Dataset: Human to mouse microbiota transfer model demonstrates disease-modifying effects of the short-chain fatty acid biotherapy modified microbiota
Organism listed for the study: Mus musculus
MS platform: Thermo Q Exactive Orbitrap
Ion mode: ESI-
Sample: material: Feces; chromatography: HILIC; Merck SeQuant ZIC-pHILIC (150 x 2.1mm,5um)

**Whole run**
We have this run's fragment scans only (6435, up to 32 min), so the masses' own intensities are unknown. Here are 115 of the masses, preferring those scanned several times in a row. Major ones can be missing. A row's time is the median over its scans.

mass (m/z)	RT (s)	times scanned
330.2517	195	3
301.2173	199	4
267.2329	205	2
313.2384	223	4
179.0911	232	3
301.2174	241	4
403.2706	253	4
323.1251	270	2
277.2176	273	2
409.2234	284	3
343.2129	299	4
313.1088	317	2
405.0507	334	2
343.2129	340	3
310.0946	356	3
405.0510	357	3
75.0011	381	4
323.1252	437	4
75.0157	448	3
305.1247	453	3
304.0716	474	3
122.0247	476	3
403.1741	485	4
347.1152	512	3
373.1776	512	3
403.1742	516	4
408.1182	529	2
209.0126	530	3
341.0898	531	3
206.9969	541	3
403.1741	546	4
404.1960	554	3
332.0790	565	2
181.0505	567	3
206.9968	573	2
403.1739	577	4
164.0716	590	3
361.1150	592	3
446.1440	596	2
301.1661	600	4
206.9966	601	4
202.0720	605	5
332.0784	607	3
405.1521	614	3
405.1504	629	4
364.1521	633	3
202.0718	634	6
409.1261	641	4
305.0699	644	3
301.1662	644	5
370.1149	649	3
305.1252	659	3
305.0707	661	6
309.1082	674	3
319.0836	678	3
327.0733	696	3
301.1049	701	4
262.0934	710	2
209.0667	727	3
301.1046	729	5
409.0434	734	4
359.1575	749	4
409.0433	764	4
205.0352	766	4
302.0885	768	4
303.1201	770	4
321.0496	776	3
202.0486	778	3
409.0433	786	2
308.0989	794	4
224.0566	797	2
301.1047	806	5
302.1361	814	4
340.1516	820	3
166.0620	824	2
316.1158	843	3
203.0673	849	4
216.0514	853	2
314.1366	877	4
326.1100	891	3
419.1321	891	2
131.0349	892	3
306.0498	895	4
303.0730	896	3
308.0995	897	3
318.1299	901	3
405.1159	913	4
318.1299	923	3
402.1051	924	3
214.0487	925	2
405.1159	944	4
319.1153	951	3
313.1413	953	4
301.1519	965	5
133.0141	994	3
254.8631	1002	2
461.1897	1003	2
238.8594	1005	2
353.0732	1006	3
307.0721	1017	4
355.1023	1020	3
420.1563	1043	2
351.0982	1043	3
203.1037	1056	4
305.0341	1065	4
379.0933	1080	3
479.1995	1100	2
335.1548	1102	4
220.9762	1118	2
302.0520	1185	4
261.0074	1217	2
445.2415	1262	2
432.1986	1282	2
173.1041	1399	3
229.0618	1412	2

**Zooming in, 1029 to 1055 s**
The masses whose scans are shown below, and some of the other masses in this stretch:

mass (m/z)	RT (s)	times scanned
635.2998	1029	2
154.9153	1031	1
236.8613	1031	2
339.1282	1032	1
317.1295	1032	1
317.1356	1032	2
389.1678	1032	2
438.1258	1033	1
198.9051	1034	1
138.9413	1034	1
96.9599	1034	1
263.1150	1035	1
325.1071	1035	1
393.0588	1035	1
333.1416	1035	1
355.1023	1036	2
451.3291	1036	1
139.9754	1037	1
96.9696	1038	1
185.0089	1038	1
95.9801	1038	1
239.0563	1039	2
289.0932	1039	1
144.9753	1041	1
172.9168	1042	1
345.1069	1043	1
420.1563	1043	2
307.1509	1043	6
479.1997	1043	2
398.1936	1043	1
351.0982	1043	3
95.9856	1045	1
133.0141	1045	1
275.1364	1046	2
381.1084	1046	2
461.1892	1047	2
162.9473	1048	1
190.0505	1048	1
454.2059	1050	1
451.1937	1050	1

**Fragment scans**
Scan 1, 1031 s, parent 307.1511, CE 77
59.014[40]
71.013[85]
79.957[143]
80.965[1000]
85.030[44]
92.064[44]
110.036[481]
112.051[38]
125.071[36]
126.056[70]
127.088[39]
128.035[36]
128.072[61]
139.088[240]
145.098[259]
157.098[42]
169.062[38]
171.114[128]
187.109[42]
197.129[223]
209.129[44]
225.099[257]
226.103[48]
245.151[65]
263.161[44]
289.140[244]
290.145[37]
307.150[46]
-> Ion formula probably C12H23N2O7-. The spectrum may be mixed.

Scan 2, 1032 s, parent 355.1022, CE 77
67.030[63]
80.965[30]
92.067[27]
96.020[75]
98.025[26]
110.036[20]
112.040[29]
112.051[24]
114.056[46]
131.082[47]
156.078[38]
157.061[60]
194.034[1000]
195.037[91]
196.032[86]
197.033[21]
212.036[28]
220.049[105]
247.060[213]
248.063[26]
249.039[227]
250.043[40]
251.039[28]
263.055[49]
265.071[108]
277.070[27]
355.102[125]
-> Tentative formulas, best first: C10H20N4O8P-, score 0.84. Under C10H20N4O8P-: peaks explained: 263.055 C7H12N4O5P-, 249.039 C6H10N4O5P-, 247.060 C7H12N4O4P-, 220.049 C6H11N3O4P-, 194.034 C4H9N3O4P-, 157.061 C6H9N2O3-, 131.082 C5H11N2O2-, 114.056 C5H8NO2-, 96.020 C3H2N3O-, 67.030 C3H3N2-. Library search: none.

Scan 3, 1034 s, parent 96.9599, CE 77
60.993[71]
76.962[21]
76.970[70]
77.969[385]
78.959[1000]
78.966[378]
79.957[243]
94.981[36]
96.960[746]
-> Reads as inorganic or metal-containing ion. (p = 0.80) The spectrum may be mixed.

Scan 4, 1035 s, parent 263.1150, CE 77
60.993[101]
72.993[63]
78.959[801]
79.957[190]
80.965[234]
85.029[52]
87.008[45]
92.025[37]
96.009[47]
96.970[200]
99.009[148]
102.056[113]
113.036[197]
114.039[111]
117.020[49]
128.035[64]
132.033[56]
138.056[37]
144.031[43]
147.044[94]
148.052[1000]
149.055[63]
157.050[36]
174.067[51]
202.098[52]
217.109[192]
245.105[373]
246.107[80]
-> Ion formula probably C12H15N4O3-. (p = 0.89) The spectrum may be mixed.
Fragment ions: 245.105: C12H13N4O2-; 217.109: C11H13N4O-; 202.098: C11H12N3O-; 174.067: C9H8N3O-; 148.052: C7H6N3O-; 147.044: C9H7O2-; 128.035: C5H6NO3-; 113.036: C4H5N2O2-; 102.056: C4H8NO2-; 99.009: C4H3O3-; 96.009: C4H2NO2-; 87.008: C3H3O3-; 85.029: C4H5O2-; 72.993: C2HO3-; 60.993: CHO3-

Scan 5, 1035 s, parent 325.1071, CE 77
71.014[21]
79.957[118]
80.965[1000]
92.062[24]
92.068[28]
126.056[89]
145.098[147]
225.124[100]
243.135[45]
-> Tentative formulas, best first: C11H21N2O7S-, score 0.79. Under C11H21N2O7S-: fragment formulas: 243.135 C11H19N2O4-, 225.124 C11H17N2O3-, 145.098 C6H13N2O2-, 126.056 C6H8NO2-, 80.965 HO3S-. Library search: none.

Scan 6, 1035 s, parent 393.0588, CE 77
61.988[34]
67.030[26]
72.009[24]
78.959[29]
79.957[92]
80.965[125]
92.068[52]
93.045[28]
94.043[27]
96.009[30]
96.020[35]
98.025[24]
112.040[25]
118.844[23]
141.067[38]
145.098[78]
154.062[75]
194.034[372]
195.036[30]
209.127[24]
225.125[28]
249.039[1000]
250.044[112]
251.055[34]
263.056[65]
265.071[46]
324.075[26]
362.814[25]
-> By mass alone: 154.062 C6H8N3O2-, 145.098 C6H13N2O2-. No formula scored well. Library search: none.

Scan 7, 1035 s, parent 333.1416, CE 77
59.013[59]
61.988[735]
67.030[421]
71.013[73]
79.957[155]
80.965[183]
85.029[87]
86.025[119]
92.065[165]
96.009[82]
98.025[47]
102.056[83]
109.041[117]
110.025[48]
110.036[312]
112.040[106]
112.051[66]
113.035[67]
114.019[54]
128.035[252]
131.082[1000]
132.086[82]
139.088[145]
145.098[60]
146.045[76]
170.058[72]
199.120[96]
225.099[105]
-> Tentative formulas, best first: C12H21N4O7-, score 0.80. Under C12H21N4O7-: fragment formulas: 225.099 C9H13N4O3-, 199.120 C8H15N4O2-, 170.058 C6H8N3O3-, 146.045 C5H8NO4-, 145.098 C6H13N2O2-, 139.088 C7H11N2O-, 131.082 C5H11N2O2-, 128.035 C5H6NO3-, 114.019 C4H4NO3-, 113.035 C4H5N2O2-, 112.051 C4H6N3O-, 112.040 C5H6NO2-, 110.036 C4H4N3O-, 110.025 C5H4NO2-, 109.041 C5H5N2O-, 102.056 C4H8NO2-, 98.025 C4H4NO2-, 96.009 C4H2NO2-, 86.025 C3H4NO2-, 85.029 C4H5O2-, 71.013 C3H3O2-, 67.030 C3H3N2-, 59.013 C2H3O2-. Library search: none.

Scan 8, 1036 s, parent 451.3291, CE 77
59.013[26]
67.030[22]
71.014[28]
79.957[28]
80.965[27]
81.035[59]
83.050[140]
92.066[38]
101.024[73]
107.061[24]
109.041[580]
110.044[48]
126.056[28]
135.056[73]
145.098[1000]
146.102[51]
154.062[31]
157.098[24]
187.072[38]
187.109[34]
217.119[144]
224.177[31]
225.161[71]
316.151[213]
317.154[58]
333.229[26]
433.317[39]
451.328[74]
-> Ion formula probably C24H43N4O4-. The call may need more than this one scan. (p = 0.59) The spectrum may be mixed.
Structure candidates for C24H44N4O4 [M-H]-, most likely first: O=C1CCCCC(=O)NCCCCCCNC(=O)CCCCC(=O)NCCCCCCN1: 0.28; none of these: 0.72
Fragment ions: 451.328: C24H43N4O4- (precursor); 225.161: C12H21N2O2-; 217.119: C9H17N2O4-; 145.098: C6H13N2O2-; 135.056: C7H7N2O-; 109.041: C5H5N2O-; 101.024: C4H5O3-; 83.050: C5H7O-; 81.035: C5H5O-

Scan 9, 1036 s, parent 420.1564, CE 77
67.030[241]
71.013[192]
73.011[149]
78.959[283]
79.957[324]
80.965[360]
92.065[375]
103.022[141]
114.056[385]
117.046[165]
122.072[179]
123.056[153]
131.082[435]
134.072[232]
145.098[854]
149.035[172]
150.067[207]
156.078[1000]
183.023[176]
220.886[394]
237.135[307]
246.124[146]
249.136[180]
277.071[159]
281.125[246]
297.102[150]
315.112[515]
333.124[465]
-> By mass alone: 156.078 C6H10N3O2-, 145.098 C6H13N2O2-, 134.072 C7H8N3-, 131.082 C5H11N2O2-, 123.056 C6H7N2O-, 122.072 C6H8N3-, 117.046 C7H5N2-, 114.056 C5H8NO2-, 71.013 C3H3O2-, 67.030 C3H3N2-. Tentative formulas, best first: C15H26N5O7S-, score 0.13. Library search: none.

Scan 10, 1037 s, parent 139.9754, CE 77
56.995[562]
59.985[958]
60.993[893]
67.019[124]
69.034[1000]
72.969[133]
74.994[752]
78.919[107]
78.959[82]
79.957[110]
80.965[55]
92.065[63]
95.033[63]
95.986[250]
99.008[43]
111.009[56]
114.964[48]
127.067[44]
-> Neutral losses: CO2 to 95.986. No formula scored well. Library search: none.

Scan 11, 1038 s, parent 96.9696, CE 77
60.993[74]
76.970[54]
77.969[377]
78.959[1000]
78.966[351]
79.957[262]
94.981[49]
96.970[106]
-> Reads as inorganic or metal-containing ion. (p = 0.80)

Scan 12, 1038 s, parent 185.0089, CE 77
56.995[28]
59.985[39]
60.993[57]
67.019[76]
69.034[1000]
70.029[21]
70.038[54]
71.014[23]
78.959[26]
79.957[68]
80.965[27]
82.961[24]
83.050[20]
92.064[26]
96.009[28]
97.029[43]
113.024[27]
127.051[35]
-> Composition C7H5O6-; not identified further. (p = 1.00).
Fragment ions: 97.029: C5H5O2-; 69.034: C4H5O-; 67.019: C4H3O-; 60.993: CHO3-

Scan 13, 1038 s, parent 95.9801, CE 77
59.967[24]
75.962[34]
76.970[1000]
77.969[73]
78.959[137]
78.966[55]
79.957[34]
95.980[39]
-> Reads as inorganic or metal-containing ion. (p = 0.80) The spectrum may be mixed.

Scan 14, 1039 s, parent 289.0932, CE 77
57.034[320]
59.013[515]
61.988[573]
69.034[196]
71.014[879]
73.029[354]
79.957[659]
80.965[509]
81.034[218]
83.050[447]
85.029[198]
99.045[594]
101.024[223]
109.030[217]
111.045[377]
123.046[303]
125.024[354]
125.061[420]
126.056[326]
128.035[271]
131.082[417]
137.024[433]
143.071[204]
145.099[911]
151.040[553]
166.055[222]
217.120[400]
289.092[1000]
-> Ion formula probably C12H17O8-. (p = 0.60).
Fragment ions: 289.092: C12H17O8- (precursor); 151.040: C8H7O3-; 143.071: C7H11O3-; 137.024: C7H5O3-; 125.061: C7H9O2-; 125.024: C6H5O3-; 123.046: C7H7O2-; 111.045: C6H7O2-; 109.030: C6H5O2-; 101.024: C4H5O3-; 99.045: C5H7O2-; 85.029: C4H5O2-; 83.050: C5H7O-; 81.034: C5H5O-; 73.029: C3H5O2-; 71.014: C3H3O2-; 69.034: C4H5O-; 59.013: C2H3O2-; 57.034: C3H5O-

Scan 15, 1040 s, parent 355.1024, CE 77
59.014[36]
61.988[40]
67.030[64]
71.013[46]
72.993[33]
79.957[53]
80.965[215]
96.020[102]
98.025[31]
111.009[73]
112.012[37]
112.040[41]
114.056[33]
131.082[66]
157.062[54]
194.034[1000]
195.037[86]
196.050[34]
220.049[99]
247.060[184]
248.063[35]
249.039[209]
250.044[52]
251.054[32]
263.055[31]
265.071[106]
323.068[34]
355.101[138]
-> Tentative formulas, best first: C10H20N4O8P-, score 0.89. Under C10H20N4O8P-: fragment formulas: 265.071 C7H14N4O5P-, 249.039 C6H10N4O5P-, 247.060 C7H12N4O4P-, 220.049 C6H11N3O4P-, 194.034 C4H9N3O4P-, 157.062 C6H9N2O3-, 131.082 C5H11N2O2-, 112.040 C5H6NO2-, 111.009 C5H3O3-, 96.020 C3H2N3O-, 71.013 C3H3O2-, 67.030 C3H3N2-. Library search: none.

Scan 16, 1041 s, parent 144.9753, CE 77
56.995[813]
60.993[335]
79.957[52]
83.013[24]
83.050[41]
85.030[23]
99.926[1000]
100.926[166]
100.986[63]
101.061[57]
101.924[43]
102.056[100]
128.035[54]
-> No formula scored well. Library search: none.

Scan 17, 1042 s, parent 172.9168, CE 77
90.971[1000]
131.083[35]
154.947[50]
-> Reads as inorganic or metal-containing ion. (p = 0.80)

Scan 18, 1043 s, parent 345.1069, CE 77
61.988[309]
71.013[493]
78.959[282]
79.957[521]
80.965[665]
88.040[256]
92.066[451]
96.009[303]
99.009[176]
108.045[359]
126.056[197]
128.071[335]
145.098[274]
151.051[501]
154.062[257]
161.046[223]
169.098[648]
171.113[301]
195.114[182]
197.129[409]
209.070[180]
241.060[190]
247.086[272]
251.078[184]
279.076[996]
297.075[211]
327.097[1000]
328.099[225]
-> Neutral losses: H2O to 327.097. By mass alone: 169.098 C8H13N2O2-, 154.062 C6H8N3O2-, 145.098 C6H13N2O2-, 128.071 C6H10NO2-, 126.056 C6H8NO2-, 108.045 C6H6NO-, 99.009 C4H3O3-, 96.009 C4H2NO2-, 88.040 C3H6NO2-, 71.013 C3H3O2-. No formula scored well. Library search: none.

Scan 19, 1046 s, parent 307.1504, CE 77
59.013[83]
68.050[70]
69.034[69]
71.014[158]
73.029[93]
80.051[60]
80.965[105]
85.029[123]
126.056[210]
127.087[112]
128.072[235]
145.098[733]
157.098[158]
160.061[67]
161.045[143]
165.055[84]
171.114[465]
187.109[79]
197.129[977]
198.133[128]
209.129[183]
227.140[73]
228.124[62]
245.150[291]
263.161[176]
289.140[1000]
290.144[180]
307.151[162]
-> Ion C12H23N2O7-, likely [M-H]- of C12H24N2O7; structure open. (p = 1.00).
Fragment ions: 307.151: C12H23N2O7- (precursor); 289.140: C12H21N2O6-; 263.161: C11H23N2O5-; 245.150: C11H21N2O4-; 228.124: C11H18NO4-; 227.140: C11H19N2O3-; 209.129: C11H17N2O2-; 197.129: C10H17N2O2-; 187.109: C8H15N2O3-; 171.114: C8H15N2O2-; 165.055: C9H9O3-; 161.045: C6H9O5-; 160.061: C6H10NO4-; 157.098: C7H13N2O2-; 145.098: C6H13N2O2-; 128.072: C6H10NO2-; 127.087: C6H11N2O-; 126.056: C6H8NO2-; 85.029: C4H5O2-; 80.051: C5H6N-; 73.029: C3H5O2-; 71.014: C3H3O2-; 69.034: C4H5O-; 68.050: C4H6N-; 59.013: C2H3O2-

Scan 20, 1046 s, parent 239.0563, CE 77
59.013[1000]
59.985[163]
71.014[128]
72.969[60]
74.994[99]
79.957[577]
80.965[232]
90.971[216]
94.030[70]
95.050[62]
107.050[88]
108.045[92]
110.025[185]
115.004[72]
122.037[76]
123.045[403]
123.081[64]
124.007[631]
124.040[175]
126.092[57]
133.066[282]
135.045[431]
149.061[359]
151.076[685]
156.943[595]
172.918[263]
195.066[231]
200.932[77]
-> Ion C11H11O6-, likely [M-H]- of C11H12O6; structure open. (p = 0.93).
Fragment ions: 195.066: C10H11O4-; 151.076: C9H11O2-; 149.061: C9H9O2-; 135.045: C8H7O2-; 133.066: C9H9O-; 123.081: C8H11O-; 123.045: C7H7O2-; 115.004: C4H3O4-; 107.050: C7H7O-; 95.050: C6H7O-; 71.014: C3H3O2-; 59.013: C2H3O2-

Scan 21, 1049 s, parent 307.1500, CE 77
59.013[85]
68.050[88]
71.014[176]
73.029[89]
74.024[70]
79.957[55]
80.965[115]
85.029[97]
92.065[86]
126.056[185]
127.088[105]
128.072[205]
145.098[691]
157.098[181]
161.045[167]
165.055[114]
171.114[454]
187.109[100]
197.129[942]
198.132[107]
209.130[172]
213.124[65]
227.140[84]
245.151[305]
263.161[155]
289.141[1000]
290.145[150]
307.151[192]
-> Ion C12H23N2O7-, likely [M-H]- of C12H24N2O7; structure open. (p = 1.00).
Fragment ions: 307.151: C12H23N2O7- (precursor); 289.141: C12H21N2O6-; 263.161: C11H23N2O5-; 245.151: C11H21N2O4-; 227.140: C11H19N2O3-; 213.124: C10H17N2O3-; 209.130: C11H17N2O2-; 197.129: C10H17N2O2-; 187.109: C8H15N2O3-; 171.114: C8H15N2O2-; 165.055: C9H9O3-; 161.045: C6H9O5-; 157.098: C7H13N2O2-; 145.098: C6H13N2O2-; 128.072: C6H10NO2-; 127.088: C6H11N2O-; 126.056: C6H8NO2-; 85.029: C4H5O2-; 74.024: C2H4NO2-; 73.029: C3H5O2-; 71.014: C3H3O2-; 68.050: C4H6N-; 59.013: C2H3O2-

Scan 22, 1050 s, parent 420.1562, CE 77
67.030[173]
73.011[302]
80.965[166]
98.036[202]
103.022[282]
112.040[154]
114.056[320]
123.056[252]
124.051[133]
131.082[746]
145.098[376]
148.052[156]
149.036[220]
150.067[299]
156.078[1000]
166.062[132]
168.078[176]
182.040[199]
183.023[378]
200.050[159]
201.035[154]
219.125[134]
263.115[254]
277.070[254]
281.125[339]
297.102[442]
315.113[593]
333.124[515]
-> By mass alone: 168.078 C7H10N3O2-, 156.078 C6H10N3O2-, 145.098 C6H13N2O2-, 131.082 C5H11N2O2-, 124.051 C5H6N3O-, 123.056 C6H7N2O-, 114.056 C5H8NO2-, 112.040 C5H6NO2-, 98.036 C3H4N3O-, 67.030 C3H3N2-. Tentative formulas, best first: C15H26N5O7S-, score 0.38. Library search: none.

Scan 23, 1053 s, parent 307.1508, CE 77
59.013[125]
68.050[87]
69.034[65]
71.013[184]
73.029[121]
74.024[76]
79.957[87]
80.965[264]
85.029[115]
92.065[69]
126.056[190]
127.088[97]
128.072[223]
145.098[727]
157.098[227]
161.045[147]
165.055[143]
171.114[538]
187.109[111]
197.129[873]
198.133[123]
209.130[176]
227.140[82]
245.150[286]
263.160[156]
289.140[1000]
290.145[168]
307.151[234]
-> Ion C12H23N2O7-, likely [M-H]- of C12H24N2O7; structure open. (p = 1.00).
Fragment ions: 307.151: C12H23N2O7- (precursor); 289.140: C12H21N2O6-; 263.160: C11H23N2O5-; 245.150: C11H21N2O4-; 227.140: C11H19N2O3-; 209.130: C11H17N2O2-; 197.129: C10H17N2O2-; 187.109: C8H15N2O3-; 171.114: C8H15N2O2-; 165.055: C9H9O3-; 161.045: C6H9O5-; 157.098: C7H13N2O2-; 145.098: C6H13N2O2-; 128.072: C6H10NO2-; 127.088: C6H11N2O-; 126.056: C6H8NO2-; 85.029: C4H5O2-; 74.024: C2H4NO2-; 73.029: C3H5O2-; 71.013: C3H3O2-; 69.034: C4H5O-; 68.050: C4H6N-; 59.013: C2H3O2-

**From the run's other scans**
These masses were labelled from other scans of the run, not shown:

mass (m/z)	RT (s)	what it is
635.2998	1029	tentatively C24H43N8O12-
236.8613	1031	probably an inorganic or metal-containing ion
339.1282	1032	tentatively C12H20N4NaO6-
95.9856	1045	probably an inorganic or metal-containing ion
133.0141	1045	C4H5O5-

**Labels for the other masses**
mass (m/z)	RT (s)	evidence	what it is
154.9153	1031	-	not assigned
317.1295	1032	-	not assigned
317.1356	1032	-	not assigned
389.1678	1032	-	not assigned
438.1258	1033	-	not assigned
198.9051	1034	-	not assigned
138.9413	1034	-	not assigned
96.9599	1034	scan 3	probably an inorganic or metal-containing ion
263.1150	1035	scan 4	tentatively C12H15N4O3- (the spectrum may be mixed)
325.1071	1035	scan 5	not assigned
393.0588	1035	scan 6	not assigned
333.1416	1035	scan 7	not assigned
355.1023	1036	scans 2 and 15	not assigned
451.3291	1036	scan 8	tentatively C24H43N4O4- (the spectrum may be mixed)
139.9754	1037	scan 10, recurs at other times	not assigned (perhaps background, or a peak's tail)
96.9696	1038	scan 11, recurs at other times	probably an inorganic or metal-containing ion (perhaps background, or a peak's tail)
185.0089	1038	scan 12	C7H5O6-
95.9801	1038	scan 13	probably an inorganic or metal-containing ion
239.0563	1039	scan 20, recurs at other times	probably C11H12O6 [M-H]- (perhaps background, or a peak's tail)
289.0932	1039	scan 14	tentatively C12H17O8-
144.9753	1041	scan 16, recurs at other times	not assigned (perhaps background, or a peak's tail)
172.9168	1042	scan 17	probably an inorganic or metal-containing ion
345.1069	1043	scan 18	not assigned
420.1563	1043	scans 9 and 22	not assigned
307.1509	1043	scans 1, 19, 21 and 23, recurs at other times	probably C12H24N2O7 [M-H]- (perhaps background, or a peak's tail)
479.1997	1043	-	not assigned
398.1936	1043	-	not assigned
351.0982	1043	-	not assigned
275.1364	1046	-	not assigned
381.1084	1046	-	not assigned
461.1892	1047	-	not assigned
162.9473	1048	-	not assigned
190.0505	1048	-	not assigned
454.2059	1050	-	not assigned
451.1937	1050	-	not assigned